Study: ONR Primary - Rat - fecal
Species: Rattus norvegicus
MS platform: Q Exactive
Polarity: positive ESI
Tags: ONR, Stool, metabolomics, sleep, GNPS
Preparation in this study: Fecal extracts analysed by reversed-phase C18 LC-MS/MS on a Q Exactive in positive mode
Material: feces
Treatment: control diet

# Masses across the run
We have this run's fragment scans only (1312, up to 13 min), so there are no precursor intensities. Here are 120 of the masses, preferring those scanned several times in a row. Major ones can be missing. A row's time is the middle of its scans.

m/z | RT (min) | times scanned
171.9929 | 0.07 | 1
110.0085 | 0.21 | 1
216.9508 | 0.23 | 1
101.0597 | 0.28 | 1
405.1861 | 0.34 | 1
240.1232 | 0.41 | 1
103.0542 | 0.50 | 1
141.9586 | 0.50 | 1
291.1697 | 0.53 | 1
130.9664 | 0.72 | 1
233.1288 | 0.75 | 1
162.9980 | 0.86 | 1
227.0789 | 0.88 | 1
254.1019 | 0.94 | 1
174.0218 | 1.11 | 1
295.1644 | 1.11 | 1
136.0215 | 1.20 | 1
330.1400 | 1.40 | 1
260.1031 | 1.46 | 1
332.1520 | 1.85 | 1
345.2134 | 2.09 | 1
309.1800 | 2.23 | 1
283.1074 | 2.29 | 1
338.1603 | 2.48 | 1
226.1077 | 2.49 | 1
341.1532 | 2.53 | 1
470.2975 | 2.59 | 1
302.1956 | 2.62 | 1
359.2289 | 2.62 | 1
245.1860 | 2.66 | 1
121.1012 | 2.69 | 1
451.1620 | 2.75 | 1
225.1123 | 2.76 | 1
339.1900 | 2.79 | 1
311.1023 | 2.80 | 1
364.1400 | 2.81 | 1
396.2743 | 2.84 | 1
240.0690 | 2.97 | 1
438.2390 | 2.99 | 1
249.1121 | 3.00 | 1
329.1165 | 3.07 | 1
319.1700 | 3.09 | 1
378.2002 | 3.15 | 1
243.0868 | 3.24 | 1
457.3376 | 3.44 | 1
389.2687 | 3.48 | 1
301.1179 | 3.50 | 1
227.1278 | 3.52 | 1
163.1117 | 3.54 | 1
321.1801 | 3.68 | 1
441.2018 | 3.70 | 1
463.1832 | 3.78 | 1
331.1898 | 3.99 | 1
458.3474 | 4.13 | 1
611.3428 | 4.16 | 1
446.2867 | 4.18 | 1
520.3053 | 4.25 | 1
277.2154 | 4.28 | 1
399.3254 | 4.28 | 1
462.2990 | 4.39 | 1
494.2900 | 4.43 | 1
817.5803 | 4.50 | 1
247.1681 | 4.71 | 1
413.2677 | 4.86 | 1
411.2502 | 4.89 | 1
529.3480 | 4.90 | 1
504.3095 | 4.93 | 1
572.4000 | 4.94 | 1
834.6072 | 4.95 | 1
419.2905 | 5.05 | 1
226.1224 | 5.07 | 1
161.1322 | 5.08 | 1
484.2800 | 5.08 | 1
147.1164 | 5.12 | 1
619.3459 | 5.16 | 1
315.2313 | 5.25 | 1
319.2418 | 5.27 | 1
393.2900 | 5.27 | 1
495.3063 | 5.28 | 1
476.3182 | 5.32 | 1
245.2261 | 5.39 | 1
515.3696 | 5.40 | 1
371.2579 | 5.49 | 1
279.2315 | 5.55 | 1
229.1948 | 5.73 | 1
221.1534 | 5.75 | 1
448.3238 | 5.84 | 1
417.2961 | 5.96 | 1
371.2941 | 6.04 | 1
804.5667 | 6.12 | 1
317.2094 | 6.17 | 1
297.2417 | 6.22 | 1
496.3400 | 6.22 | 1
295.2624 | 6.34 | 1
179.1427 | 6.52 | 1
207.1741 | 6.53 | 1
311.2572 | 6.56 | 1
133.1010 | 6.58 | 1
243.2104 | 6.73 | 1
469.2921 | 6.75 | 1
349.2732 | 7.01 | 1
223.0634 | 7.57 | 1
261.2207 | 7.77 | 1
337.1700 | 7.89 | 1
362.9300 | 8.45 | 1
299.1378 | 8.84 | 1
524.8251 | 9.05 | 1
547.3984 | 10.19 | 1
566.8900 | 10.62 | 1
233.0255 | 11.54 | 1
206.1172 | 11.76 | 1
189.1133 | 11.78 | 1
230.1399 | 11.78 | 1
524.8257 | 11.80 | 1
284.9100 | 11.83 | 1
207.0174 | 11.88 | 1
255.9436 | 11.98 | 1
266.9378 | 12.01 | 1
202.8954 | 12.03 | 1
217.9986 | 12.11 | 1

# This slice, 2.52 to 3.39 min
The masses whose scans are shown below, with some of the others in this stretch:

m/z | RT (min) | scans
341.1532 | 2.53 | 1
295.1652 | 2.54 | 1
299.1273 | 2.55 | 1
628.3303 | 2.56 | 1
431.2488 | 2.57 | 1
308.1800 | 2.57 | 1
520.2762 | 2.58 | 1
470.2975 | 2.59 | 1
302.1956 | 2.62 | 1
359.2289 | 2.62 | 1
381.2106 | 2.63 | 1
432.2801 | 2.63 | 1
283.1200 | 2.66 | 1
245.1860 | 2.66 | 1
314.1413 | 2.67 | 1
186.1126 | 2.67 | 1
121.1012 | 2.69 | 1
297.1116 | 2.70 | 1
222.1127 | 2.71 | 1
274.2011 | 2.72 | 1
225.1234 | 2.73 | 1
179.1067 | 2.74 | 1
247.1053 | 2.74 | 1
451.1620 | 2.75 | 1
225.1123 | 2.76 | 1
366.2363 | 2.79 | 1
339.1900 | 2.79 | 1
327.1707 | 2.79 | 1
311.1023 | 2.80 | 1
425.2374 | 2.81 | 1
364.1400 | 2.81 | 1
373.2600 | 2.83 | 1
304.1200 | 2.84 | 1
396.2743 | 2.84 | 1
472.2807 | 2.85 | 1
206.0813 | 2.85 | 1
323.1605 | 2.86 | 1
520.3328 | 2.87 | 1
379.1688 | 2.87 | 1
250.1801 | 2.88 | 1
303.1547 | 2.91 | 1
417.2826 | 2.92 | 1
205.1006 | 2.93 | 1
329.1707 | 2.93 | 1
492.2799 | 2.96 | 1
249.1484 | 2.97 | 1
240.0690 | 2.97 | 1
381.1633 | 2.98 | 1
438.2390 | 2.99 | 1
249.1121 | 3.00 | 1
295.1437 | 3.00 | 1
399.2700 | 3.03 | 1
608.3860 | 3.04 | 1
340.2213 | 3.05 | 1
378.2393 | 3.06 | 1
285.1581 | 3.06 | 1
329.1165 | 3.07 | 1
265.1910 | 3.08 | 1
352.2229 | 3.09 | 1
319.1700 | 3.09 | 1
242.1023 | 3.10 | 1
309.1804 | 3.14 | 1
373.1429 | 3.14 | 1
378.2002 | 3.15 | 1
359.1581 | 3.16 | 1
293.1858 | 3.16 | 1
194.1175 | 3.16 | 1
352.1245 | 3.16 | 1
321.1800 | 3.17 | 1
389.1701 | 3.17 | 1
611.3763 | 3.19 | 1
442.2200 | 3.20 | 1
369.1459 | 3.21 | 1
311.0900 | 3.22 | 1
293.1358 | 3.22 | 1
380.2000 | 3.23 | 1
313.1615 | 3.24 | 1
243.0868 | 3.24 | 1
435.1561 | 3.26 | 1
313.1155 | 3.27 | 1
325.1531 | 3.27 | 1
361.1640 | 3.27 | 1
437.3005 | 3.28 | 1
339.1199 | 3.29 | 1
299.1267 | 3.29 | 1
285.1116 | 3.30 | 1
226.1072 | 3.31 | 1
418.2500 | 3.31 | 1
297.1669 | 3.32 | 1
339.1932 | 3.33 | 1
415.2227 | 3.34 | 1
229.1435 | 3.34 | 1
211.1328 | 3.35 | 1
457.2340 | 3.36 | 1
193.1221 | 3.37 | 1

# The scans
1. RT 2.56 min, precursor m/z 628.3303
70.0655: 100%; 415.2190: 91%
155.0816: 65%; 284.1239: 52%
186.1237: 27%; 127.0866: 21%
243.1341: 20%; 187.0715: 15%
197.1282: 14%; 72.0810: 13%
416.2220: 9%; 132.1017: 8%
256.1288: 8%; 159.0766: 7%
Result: Ion C27H46N7O10+, likely [M+H]+ of C27H45N7O10; structure open. Class: Carboxylic acids and derivatives.
Peaks:
70.0655 = C4H8N+
72.0810 = C4H10N+
127.0866 = C6H11N2O+
132.1017 = C6H14NO2+
155.0816 = C7H11N2O2+
159.0766 = C6H11N2O3+
186.1237 = C8H16N3O2+
187.0715 = C7H11N2O4+
197.1282 = C10H17N2O2+
243.1341 = C11H19N2O4+
256.1288 = C11H18N3O4+
284.1239 = C12H18N3O5+
415.2190 = C18H31N4O7+

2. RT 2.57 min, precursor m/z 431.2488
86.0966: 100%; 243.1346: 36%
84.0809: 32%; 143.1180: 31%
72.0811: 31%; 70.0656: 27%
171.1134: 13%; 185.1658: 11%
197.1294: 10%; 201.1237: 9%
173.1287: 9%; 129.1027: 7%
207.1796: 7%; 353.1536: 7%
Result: Ion C19H35N4O7+, likely [M+H]+ of C19H34N4O7; structure open.
Peaks:
70.0656 = C4H8N+
72.0811 = C4H10N+
84.0809 = C5H10N+
86.0966 = C5H12N+
129.1027 = C6H13N2O+
143.1180 = C7H15N2O+
171.1134 = C8H15N2O2+
173.1287 = C8H17N2O2+
185.1658 = C10H21N2O+
197.1294 = C10H17N2O2+
201.1237 = C9H17N2O3+
243.1346 = C11H19N2O4+

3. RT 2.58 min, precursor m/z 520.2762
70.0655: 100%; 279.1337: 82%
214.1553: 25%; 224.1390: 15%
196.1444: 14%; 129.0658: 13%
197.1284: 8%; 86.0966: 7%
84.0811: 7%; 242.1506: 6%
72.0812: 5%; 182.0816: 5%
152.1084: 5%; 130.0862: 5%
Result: The ion is C25H38N5O7+.
Peaks:
70.0655 = C4H8N+
72.0812 = C4H10N+
84.0811 = C5H10N+
86.0966 = C5H12N+
129.0658 = C5H9N2O2+
130.0862 = C6H12NO2+
182.0816 = C9H12NO3+
196.1444 = C10H18N3O+
197.1284 = C10H17N2O2+
214.1553 = C10H20N3O2+
224.1390 = C11H18N3O2+
242.1506 = C11H20N3O3+
279.1337 = C14H19N2O4+

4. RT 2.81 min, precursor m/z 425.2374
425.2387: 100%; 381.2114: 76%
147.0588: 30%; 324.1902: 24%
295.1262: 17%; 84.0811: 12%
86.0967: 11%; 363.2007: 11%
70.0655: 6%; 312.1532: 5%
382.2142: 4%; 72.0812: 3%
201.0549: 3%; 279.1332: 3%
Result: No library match. Formula candidates: C24H33N4OS+, score 0.17. Fragments with one fitting formula: 86.0967 C5H12N+, 84.0811 C5H10N+, 70.0655 C4H8N+. Commonly read as 86.0967 (leucine or isoleucine immonium), 84.0811 (lysine or pipecolate immonium), though other structures fit.

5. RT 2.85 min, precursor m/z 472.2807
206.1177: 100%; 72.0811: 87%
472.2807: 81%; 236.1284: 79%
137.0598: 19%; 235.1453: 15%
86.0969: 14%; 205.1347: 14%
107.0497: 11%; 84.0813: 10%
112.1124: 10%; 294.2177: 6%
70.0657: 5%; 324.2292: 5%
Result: Ion C26H38N3O5+, likely [M+H]+ of C26H37N3O5; structure open. Class: Phenols.
Peaks:
70.0657 = C4H8N+
72.0811 = C4H10N+
84.0813 = C5H10N+
86.0969 = C5H12N+
107.0497 = C7H7O+
112.1124 = C7H14N+
137.0598 = C8H9O2+
205.1347 = C12H17N2O+
206.1177 = C12H16NO2+
235.1453 = C13H19N2O2+
236.1284 = C13H18NO3+
294.2177 = C16H28N3O2+
324.2292 = C17H30N3O3+
472.2807 = C26H38N3O5+ (precursor)
Chance of each structure for C26H37N3O5 [M+H]+:
COc1cc(CCC(=O)NCCCN(CCCCN)C(=O)CCc2ccc(O)cc2)ccc1O (in silico), p=12%
COc1cc(CCC(=O)N(CCCCN)CCCNC(=O)CCc2ccc(O)cc2)ccc1O (in silico), p=5%
not listed, p=83%

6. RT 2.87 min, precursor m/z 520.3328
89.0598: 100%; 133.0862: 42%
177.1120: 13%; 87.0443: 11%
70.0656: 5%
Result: The ion is C22H50NO12+. Class: Organooxygen compounds.
Peaks:
87.0443 = C4H7O2+
89.0598 = C4H9O2+
133.0862 = C6H13O3+
177.1120 = C8H17O4+

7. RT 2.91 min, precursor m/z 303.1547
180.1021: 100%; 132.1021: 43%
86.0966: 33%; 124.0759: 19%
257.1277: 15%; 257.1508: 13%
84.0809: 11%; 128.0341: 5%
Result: Ion C13H23N2O6+, likely [M+H]+ of C13H22N2O6; structure open.
Peaks:
84.0809 = C5H10N+
86.0966 = C5H12N+
124.0759 = C7H10NO+
128.0341 = C5H6NO3+
132.1021 = C6H14NO2+
180.1021 = C10H14NO2+
257.1508 = C12H21N2O4+ (loss of CH2O2)

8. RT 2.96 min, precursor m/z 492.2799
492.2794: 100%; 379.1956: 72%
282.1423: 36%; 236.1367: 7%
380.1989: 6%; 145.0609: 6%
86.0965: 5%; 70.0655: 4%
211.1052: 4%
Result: Ion C22H39N5NaO6+, likely [M+Na]+ of C22H39N5O6; structure open.
Peaks:
70.0655 = C4H8N+
86.0965 = C5H12N+
145.0609 = C5H9N2O3+
211.1052 = C8H16N2NaO3+
379.1956 = C16H28N4NaO5+
492.2794 = C22H39N5NaO6+ (precursor)

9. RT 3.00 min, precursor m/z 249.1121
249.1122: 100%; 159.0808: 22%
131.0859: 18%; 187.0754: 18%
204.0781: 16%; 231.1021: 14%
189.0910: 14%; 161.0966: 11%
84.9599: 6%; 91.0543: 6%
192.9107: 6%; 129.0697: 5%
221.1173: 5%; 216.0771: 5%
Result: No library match. No formula scored well. Precursor loses H2O to 231.1021, CO to 221.1173, C2H4O2 to 189.0910. Fragments with one fitting formula: 131.0859 C10H11+, 129.0697 C10H9+, 91.0543 C7H7+. Commonly read as 91.0543 (benzyl or tropylium), though other structures fit.

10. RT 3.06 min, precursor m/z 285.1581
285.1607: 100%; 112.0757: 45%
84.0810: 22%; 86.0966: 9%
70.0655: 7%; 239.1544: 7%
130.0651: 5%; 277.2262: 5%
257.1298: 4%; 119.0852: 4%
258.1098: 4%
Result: Best ion formula, uncertain: C17H21N2O2+. A better scan would help confirm this.
Peaks:
70.0655 = C4H8N+
84.0810 = C5H10N+
86.0966 = C5H12N+
112.0757 = C6H10NO+
119.0852 = C9H11+
130.0651 = C9H8N+
239.1544 = C16H19N2+ (loss of CH2O2)
257.1298 = C15H17N2O2+ (loss of C2H4)
285.1607 = C17H21N2O2+ (precursor)

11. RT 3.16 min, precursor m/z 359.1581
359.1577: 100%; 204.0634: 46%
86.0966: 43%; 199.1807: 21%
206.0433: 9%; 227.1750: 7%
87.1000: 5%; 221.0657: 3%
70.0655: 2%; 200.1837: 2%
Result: Ion C17H24N2NaO5+, likely [M+Na]+ of C17H24N2O5; structure open.
Peaks:
70.0655 = C4H8N+
86.0966 = C5H12N+
204.0634 = C9H11NNaO3+
206.0433 = C8H9NNaO4+
359.1577 = C17H24N2NaO5+ (precursor)

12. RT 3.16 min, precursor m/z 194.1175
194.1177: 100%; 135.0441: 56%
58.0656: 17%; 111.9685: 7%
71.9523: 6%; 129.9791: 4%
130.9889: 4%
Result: Ion C11H16NO2+, likely [M]+ of C11H16NO2; structure open.
Peaks:
58.0656 = C3H8N+
135.0441 = C8H7O2+ (loss of C3H9N)
194.1177 = C11H16NO2+ (precursor)
Chance of each structure for C11H16NO2 [M]+:
(4-carboxyphenyl)methyl-trimethylazanium, C[N+](C)(C)Cc1ccc(C(=O)O)cc1, p=48%
(3-carboxyphenyl)methyl-trimethylazanium, C[N+](C)(C)Cc1cccc(C(=O)O)c1, p=3%
not listed, p=49%

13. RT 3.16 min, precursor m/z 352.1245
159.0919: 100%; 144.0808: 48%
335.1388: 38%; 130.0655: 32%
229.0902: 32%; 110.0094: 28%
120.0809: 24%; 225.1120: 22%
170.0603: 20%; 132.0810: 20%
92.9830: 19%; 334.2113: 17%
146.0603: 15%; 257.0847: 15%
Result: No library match. No formula scored well. Fragments with one fitting formula: 159.0919 C10H11N2+, 144.0808 C10H10N+, 132.0810 C9H10N+, 130.0655 C9H8N+, 120.0809 C8H10N+. Commonly read as 159.0919 (tryptophan immonium), 130.0655 (indole methylene), 120.0809 (phenylalanine immonium), though other structures fit.

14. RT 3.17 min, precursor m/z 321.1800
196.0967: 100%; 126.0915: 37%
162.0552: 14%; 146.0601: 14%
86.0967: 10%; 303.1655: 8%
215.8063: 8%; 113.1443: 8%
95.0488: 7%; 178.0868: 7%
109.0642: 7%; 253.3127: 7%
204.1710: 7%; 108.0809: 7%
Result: Best ion formula, uncertain: C17H25N2O4+. A better scan would help confirm this.
Peaks:
86.0967 = C5H12N+
95.0488 = C6H7O+
108.0809 = C7H10N+
109.0642 = C7H9O+
126.0915 = C7H12NO+
146.0601 = C9H8NO+
162.0552 = C9H8NO2+
178.0868 = C10H12NO2+
196.0967 = C10H14NO3+

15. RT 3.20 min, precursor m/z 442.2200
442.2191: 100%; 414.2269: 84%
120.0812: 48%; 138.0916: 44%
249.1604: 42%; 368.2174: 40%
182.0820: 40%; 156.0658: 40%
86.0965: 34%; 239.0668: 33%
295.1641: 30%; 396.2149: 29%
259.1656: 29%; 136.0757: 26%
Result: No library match. No formula scored well. Precursor loses CO to 414.2269, CH2O2 to 396.2149. Fragments with one fitting formula: 156.0658 C7H10NO3+, 138.0916 C8H12NO+, 136.0757 C8H10NO+, 120.0812 C8H10N+, 86.0965 C5H12N+. Commonly read as 136.0757 (tyrosine immonium), 120.0812 (phenylalanine immonium), 86.0965 (leucine or isoleucine immonium), though other structures fit.

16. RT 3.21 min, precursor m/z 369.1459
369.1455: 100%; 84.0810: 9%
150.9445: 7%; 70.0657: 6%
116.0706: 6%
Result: [M+H-H2O]+ of C21H26N2OS2; a weak lead is mesoridazine, CN1CCCCC1CCN1c2ccccc2Sc2ccc([S+](C)[O-])cc21 or something close to it.
Peaks:
70.0657 = C4H8N+
84.0810 = C5H10N+
369.1455 = C21H25N2S2+ (precursor)
Chance of each structure for C21H26N2OS2 [M+H-H2O]+:
mesoridazine, CN1CCCCC1CCN1c2ccccc2Sc2ccc([S+](C)[O-])cc21, p=47%
not listed, p=53%

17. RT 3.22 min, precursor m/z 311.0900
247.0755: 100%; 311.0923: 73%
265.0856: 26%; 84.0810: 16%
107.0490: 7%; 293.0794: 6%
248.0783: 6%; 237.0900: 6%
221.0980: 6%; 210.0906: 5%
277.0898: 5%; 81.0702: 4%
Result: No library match. Formula candidates: C10H19N2O7S+, score 0.31; C12H16N4O4P+, score 0.16. Precursor loses CH2O2 to 265.0856, CH2O2 + H2O to 247.0755. Fragments with one fitting formula: 84.0810 C5H10N+. Commonly read as 84.0810 (lysine or pipecolate immonium), though other structures fit.

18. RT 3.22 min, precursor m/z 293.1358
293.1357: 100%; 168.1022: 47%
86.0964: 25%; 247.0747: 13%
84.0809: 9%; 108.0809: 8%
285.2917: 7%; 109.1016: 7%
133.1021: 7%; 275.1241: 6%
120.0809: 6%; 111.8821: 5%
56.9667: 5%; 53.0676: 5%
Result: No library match. No formula scored well. Fragments with one fitting formula: 120.0809 C8H10N+, 109.1016 C8H13+, 108.0809 C7H10N+, 86.0964 C5H12N+, 84.0809 C5H10N+. Commonly read as 86.0964 (leucine or isoleucine immonium), 84.0809 (lysine or pipecolate immonium), though other structures fit.

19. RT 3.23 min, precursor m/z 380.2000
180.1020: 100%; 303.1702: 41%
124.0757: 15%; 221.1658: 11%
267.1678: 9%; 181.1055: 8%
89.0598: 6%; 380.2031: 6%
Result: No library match. Formula candidates: C19H30N3O3S+, score 0.50. Fragments with one fitting formula: 89.0598 C4H9O2+.

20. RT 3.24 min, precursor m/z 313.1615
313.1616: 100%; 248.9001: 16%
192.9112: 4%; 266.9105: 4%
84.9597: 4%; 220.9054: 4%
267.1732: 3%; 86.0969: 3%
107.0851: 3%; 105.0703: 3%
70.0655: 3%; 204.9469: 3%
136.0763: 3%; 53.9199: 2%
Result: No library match. No formula scored well. Fragments with one fitting formula: 107.0851 C8H11+, 105.0703 C8H9+, 86.0969 C5H12N+, 70.0655 C4H8N+. Commonly read as 86.0969 (leucine or isoleucine immonium), 70.0655 (proline immonium), though other structures fit.

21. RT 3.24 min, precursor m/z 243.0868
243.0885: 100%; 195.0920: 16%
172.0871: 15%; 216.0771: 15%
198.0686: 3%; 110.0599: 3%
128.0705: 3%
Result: [M+H]+ of C12H10N4O2; best candidate, uncertain: lumichrome, Cc1cc2nc3[nH]c(=O)[nH]c(=O)c3nc2cc1C.
Peaks:
110.0599 = C6H8NO+
172.0871 = C10H10N3+ (loss of C2HNO2)
216.0771 = C11H10N3O2+ (loss of HCN)
243.0885 = C12H11N4O2+ (precursor)
Chance of each structure for C12H10N4O2 [M+H]+:
lumichrome, Cc1cc2nc3[nH]c(=O)[nH]c(=O)c3nc2cc1C, p=62%
6,9-dimethyl-1H-benzo[g]pteridine-2,4-dione, Cc1ccc(C)c2nc3c(=O)[nH]c(=O)[nH]c3nc12, p=4%
9,10-dimethylbenzo[g]pteridine-2,4-dione, Cc1cccc2nc3c(=O)[nH]c(=O)nc-3n(C)c12, p=4%
not listed, p=30%

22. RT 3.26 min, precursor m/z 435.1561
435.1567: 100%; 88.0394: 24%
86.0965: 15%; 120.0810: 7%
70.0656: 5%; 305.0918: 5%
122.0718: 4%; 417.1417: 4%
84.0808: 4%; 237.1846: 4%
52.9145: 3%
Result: Ion C19H28N2NaO6S+, likely [M+Na]+ of C19H28N2O6S; structure open. A better scan would help confirm this.
Peaks:
70.0656 = C4H8N+
84.0808 = C5H10N+
86.0965 = C5H12N+
88.0394 = C3H6NO2+
120.0810 = C8H10N+
122.0718 = C8H10O+•
237.1846 = C15H25O2+
305.0918 = C13H18N2NaO3S+
435.1567 = C19H28N2NaO6S+ (precursor)
Chance of each structure for C19H28N2O6S [M+Na]+:
CC(C)(CO)C(O)C(=O)NCCC(=O)NCCSC(=O)C(O)c1ccccc1 (in silico), p=13%
CC(C)(CO)C(O)C(=O)NCCC(=O)NCCSC(=O)Cc1ccc(O)cc1 (in silico), p=4%
not listed, p=83%

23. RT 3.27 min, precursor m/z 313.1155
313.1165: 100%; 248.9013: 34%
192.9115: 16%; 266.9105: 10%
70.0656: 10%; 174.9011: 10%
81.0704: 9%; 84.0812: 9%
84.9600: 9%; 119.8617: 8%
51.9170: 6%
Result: The ion is C15H18N2NaO4+. This ion alone may not settle the call.

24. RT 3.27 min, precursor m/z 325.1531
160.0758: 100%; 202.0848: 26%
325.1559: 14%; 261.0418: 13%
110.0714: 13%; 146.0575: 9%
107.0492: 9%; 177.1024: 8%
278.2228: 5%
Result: Best ion formula, uncertain: C17H22N2NaO3+. A better scan would help confirm this.
Peaks:
107.0492 = C7H7O+
146.0575 = C7H9NNaO+
160.0758 = C10H10NO+
177.1024 = C10H13N2O+
202.0848 = C10H13NNaO2+
325.1559 = C17H22N2NaO3+ (precursor)

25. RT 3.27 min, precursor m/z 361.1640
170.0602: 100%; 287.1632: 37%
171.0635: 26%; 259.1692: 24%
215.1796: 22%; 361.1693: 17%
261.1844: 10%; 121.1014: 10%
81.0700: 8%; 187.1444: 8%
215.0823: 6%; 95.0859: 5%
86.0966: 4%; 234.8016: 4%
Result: The ion is C20H25O6+. A better scan would help confirm this.

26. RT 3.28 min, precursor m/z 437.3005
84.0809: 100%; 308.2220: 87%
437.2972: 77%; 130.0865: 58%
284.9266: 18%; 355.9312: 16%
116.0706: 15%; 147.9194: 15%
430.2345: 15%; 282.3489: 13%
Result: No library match. Formula candidates: C24H41N2O5+, score 0.58. If right, neutral C24H40N2O5, [M+H]+. Assuming C24H41N2O5+: assigned product ions: 308.2220 C18H30NO3+, 130.0865 C6H12NO2+, 116.0706 C5H10NO2+, 84.0809 C5H10N+.

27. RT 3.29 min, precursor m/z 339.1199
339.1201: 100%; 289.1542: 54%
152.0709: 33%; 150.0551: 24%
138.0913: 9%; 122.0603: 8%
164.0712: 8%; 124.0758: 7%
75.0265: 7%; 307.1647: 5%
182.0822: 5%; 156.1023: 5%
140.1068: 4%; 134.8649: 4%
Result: The ion is C18H20NaO5+. This ion alone may not settle the call.

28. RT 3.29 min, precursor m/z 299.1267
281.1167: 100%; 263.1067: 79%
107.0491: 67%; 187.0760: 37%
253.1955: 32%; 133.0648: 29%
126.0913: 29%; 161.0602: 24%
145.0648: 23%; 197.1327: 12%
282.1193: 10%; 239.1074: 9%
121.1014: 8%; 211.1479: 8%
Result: [M+H]+ of C18H18O4; a weak lead is Enterolactone, O=C1OCC(Cc2cccc(O)c2)C1Cc1cccc(O)c1 or something close to it.
Peaks:
107.0491 = C7H7O+
121.1014 = C9H13+
133.0648 = C9H9O+
145.0648 = C10H9O+
161.0602 = C10H9O2+
187.0760 = C12H11O2+
197.1327 = C15H17+
211.1479 = C16H19+ (loss of C2O4)
239.1074 = C16H15O2+ (loss of C2H4O2)
263.1067 = C18H15O2+ (loss of 2 H2O)
281.1167 = C18H17O3+ (loss of H2O)
Chance of each structure for C18H18O4 [M+H]+:
Enterolactone, O=C1OCC(Cc2cccc(O)c2)C1Cc1cccc(O)c1, p=30%
4,5-bis[(3-hydroxyphenyl)methyl]oxolan-3-one, O=C1COC(Cc2cccc(O)c2)C1Cc1cccc(O)c1, p=3%
not listed, p=67%

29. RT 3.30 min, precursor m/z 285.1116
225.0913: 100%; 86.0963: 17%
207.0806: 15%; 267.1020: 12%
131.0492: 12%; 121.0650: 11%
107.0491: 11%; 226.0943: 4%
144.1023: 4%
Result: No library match. No formula scored well. Precursor loses H2O to 267.1020, C2H4O2 to 225.0913. Fragments with one fitting formula: 121.0650 C8H9O+, 86.0963 C5H12N+. Commonly read as 86.0963 (leucine or isoleucine immonium), though other structures fit.

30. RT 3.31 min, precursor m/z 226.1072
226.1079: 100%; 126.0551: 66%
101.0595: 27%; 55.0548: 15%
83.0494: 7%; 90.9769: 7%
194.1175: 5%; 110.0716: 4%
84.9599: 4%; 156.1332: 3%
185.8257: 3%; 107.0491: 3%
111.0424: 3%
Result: Best ion formula, uncertain: C11H16NO4+.
Peaks:
55.0548 = C4H7+
83.0494 = C5H7O+
101.0595 = C5H9O2+
107.0491 = C7H7O+
126.0551 = C6H8NO2+
226.1079 = C11H16NO4+ (precursor)
Chance of each structure for C11H15NO4 [M+H]+:
5-(3-hydroxy-2-methyl-4-oxo-1-pyridinyl)pentanoic acid, Cc1c(O)c(=O)ccn1CCCCC(=O)O, p=35%
not listed, p=65%

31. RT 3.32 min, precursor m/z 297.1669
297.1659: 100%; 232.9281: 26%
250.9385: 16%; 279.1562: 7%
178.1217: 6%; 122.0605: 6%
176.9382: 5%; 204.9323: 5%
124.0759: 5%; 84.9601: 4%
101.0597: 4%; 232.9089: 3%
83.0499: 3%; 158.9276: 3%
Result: Reads as inorganic or metal-containing ion.

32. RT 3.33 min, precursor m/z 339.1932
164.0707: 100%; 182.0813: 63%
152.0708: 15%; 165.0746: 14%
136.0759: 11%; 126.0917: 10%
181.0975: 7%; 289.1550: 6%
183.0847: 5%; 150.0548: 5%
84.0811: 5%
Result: The ion is C20H28NaO3+. This ion alone may not settle the call. Much of the strong signal is not assigned to this ion.

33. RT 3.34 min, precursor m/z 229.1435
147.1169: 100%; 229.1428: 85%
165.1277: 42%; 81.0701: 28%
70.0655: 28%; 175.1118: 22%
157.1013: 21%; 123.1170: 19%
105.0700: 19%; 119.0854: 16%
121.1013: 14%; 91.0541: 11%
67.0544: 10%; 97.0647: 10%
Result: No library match. No formula scored well. Precursor loses 3 H2O to 175.1118, CH2O2 + H2O to 165.1277. Fragments with one fitting formula: 165.1277 C11H17O+, 123.1170 C9H15+, 121.1013 C9H13+, 81.0701 C6H9+, 70.0655 C4H8N+, 67.0544 C5H7+. Commonly read as 70.0655 (proline immonium), though other structures fit.

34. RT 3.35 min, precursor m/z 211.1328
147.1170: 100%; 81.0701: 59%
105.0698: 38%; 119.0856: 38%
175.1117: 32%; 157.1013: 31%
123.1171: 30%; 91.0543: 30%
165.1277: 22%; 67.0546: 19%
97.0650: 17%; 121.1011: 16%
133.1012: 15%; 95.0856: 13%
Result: A weak lead: FA 12:2;O2, C12H20O4, [M+H-H2O]+.
Peaks:
67.0546 = C5H7+
81.0701 = C6H9+
91.0543 = C7H7+
95.0856 = C7H11+
97.0650 = C6H9O+
105.0698 = C8H9+
119.0856 = C9H11+ (loss of C3H8O3)
121.1011 = C9H13+ (loss of C3H6O3)
123.1171 = C9H15+ (loss of C3H4O3)
133.1012 = C10H13+ (loss of C2H6O3)
147.1170 = C11H15+ (loss of CH2O2 + H2O)
157.1013 = C12H13+ (loss of 3 H2O)
165.1277 = C11H17O+ (loss of CH2O2)
175.1117 = C12H15O+ (loss of 2 H2O)

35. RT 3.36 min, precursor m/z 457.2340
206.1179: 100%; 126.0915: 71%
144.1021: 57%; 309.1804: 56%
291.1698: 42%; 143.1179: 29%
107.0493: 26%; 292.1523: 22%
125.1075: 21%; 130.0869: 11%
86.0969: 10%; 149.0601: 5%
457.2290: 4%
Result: Best ion formula, uncertain: C25H33N2O6+.
Peaks:
86.0969 = C5H12N+
107.0493 = C7H7O+
125.1075 = C7H13N2+
126.0915 = C7H12NO+
130.0869 = C6H12NO2+
143.1179 = C7H15N2O+
144.1021 = C7H14NO2+
149.0601 = C9H9O2+
206.1179 = C12H16NO2+
291.1698 = C16H23N2O3+
309.1804 = C16H25N2O4+
457.2290 = C25H33N2O6+ (precursor)
Chance of each structure for C25H32N2O6 [M+H]+:
O=C(O)CCCN(CCCNC(=O)CCc1ccc(O)cc1)C(=O)CCc1ccc(O)cc1 (in silico), p=12%
not listed, p=88%

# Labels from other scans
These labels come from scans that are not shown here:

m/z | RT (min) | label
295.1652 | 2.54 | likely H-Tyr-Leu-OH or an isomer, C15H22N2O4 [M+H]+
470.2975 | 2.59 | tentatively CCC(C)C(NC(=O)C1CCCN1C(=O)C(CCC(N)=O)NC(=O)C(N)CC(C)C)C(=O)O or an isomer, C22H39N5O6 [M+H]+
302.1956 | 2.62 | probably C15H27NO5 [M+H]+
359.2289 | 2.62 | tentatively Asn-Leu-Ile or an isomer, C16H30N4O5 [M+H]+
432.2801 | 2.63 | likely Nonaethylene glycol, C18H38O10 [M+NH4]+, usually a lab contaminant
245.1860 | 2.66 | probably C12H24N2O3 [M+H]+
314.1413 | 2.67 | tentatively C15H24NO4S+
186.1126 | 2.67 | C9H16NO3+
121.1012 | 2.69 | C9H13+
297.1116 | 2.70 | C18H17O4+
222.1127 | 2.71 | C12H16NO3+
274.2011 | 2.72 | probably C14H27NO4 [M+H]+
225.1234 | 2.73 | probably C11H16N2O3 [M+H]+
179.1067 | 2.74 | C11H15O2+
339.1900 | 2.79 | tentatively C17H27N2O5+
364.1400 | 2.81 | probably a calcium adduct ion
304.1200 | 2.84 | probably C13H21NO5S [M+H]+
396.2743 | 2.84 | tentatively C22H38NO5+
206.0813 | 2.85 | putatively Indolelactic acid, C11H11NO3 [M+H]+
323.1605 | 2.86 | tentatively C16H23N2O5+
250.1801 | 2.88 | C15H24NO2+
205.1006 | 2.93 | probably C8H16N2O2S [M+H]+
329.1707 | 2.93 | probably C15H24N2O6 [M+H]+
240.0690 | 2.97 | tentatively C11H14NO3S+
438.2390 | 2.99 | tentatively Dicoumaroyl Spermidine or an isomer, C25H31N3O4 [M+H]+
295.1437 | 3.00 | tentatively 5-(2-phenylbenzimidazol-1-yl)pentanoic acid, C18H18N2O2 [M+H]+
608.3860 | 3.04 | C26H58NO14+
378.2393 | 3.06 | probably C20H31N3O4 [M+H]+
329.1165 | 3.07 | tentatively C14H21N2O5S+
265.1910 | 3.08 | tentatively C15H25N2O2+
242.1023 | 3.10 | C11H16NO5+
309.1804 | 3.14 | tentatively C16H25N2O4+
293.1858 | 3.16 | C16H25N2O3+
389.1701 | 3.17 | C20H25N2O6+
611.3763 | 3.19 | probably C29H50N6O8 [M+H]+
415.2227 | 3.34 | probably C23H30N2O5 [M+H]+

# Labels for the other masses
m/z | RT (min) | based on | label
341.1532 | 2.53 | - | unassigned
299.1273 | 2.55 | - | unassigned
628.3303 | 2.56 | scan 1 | probably C27H45N7O10 [M+H]+
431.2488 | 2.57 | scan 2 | probably C19H34N4O7 [M+H]+
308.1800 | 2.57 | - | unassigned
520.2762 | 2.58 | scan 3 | C25H38N5O7+
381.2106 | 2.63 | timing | probably [M+Na]+ of the molecule that gives 359.2289 (tentatively Asn-Leu-Ile or an isomer)
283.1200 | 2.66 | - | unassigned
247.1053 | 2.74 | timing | probably [M+Na]+ of the molecule that gives 225.1234 (C11H16N2O3)
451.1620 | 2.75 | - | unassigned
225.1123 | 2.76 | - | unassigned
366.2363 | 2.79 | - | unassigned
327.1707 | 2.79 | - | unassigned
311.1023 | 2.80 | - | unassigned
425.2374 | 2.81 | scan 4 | unassigned
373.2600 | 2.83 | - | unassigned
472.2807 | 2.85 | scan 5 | probably C26H37N3O5 [M+H]+
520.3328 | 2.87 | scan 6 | C22H50NO12+
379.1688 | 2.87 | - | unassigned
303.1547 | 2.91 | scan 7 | probably C13H22N2O6 [M+H]+
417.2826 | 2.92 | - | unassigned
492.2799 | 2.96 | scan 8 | probably C22H39N5O6 [M+Na]+
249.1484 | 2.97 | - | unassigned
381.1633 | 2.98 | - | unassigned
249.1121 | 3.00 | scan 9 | unassigned
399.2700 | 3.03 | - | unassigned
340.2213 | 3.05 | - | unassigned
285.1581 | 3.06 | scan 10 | tentatively C17H21N2O2+
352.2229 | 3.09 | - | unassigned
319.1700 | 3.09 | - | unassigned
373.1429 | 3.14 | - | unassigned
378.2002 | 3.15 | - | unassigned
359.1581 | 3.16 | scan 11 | probably C17H24N2O5 [M+Na]+
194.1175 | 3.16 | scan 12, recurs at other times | probably C11H16NO2 [M]+ (perhaps background, or a peak's tail)
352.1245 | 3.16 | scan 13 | unassigned
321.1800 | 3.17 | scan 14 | tentatively C17H25N2O4+
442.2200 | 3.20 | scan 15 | unassigned
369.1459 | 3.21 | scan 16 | tentatively mesoridazine or an isomer, C21H26N2OS2 [M+H-H2O]+
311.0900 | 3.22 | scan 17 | unassigned
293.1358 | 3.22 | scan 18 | unassigned
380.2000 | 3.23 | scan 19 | unassigned
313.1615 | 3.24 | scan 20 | unassigned
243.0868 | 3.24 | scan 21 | tentatively lumichrome, C12H10N4O2 [M+H]+
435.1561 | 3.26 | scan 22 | probably C19H28N2O6S [M+Na]+
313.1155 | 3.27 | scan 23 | probably C15H18N2NaO4+
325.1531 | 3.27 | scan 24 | tentatively C17H22N2NaO3+
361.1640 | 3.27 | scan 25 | probably C20H25O6+
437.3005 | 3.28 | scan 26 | unassigned
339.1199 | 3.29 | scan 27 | probably C18H20NaO5+
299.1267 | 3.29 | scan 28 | tentatively Enterolactone or an isomer, C18H18O4 [M+H]+
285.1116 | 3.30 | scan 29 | unassigned
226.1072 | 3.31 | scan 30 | tentatively C11H16NO4+
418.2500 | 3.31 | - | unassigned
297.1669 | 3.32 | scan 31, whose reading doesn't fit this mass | unassigned
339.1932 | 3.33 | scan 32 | probably C20H28NaO3+ (the spectrum may be mixed)
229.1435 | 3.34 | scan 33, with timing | probably [M+H]+ of the molecule that gives 211.1328 (tentatively FA 12:2;O2)
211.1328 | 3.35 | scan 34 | tentatively FA 12:2;O2, C12H20O4 [M+H-H2O]+
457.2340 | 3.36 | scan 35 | tentatively C25H33N2O6+
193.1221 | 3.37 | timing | probably [M+H-2H2O]+ of the molecule that gives 211.1328 (tentatively FA 12:2;O2)

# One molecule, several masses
- At 2.62 min, 2 masses probably come from one molecule, tentatively Asn-Leu-Ile or an isomer (C16H30N4O5): 359.2289 [M+H]+ and 381.2106 [M+Na]+.
- At 2.73 min, 2 masses probably come from one molecule, C11H16N2O3: 225.1234 [M+H]+ and 247.1053 [M+Na]+.
- At 3.35 min, 3 masses probably come from one molecule, tentatively FA 12:2;O2 (C12H20O4): 211.1328 [M+H-H2O]+, 229.1435 [M+H]+ and 193.1221 [M+H-2H2O]+.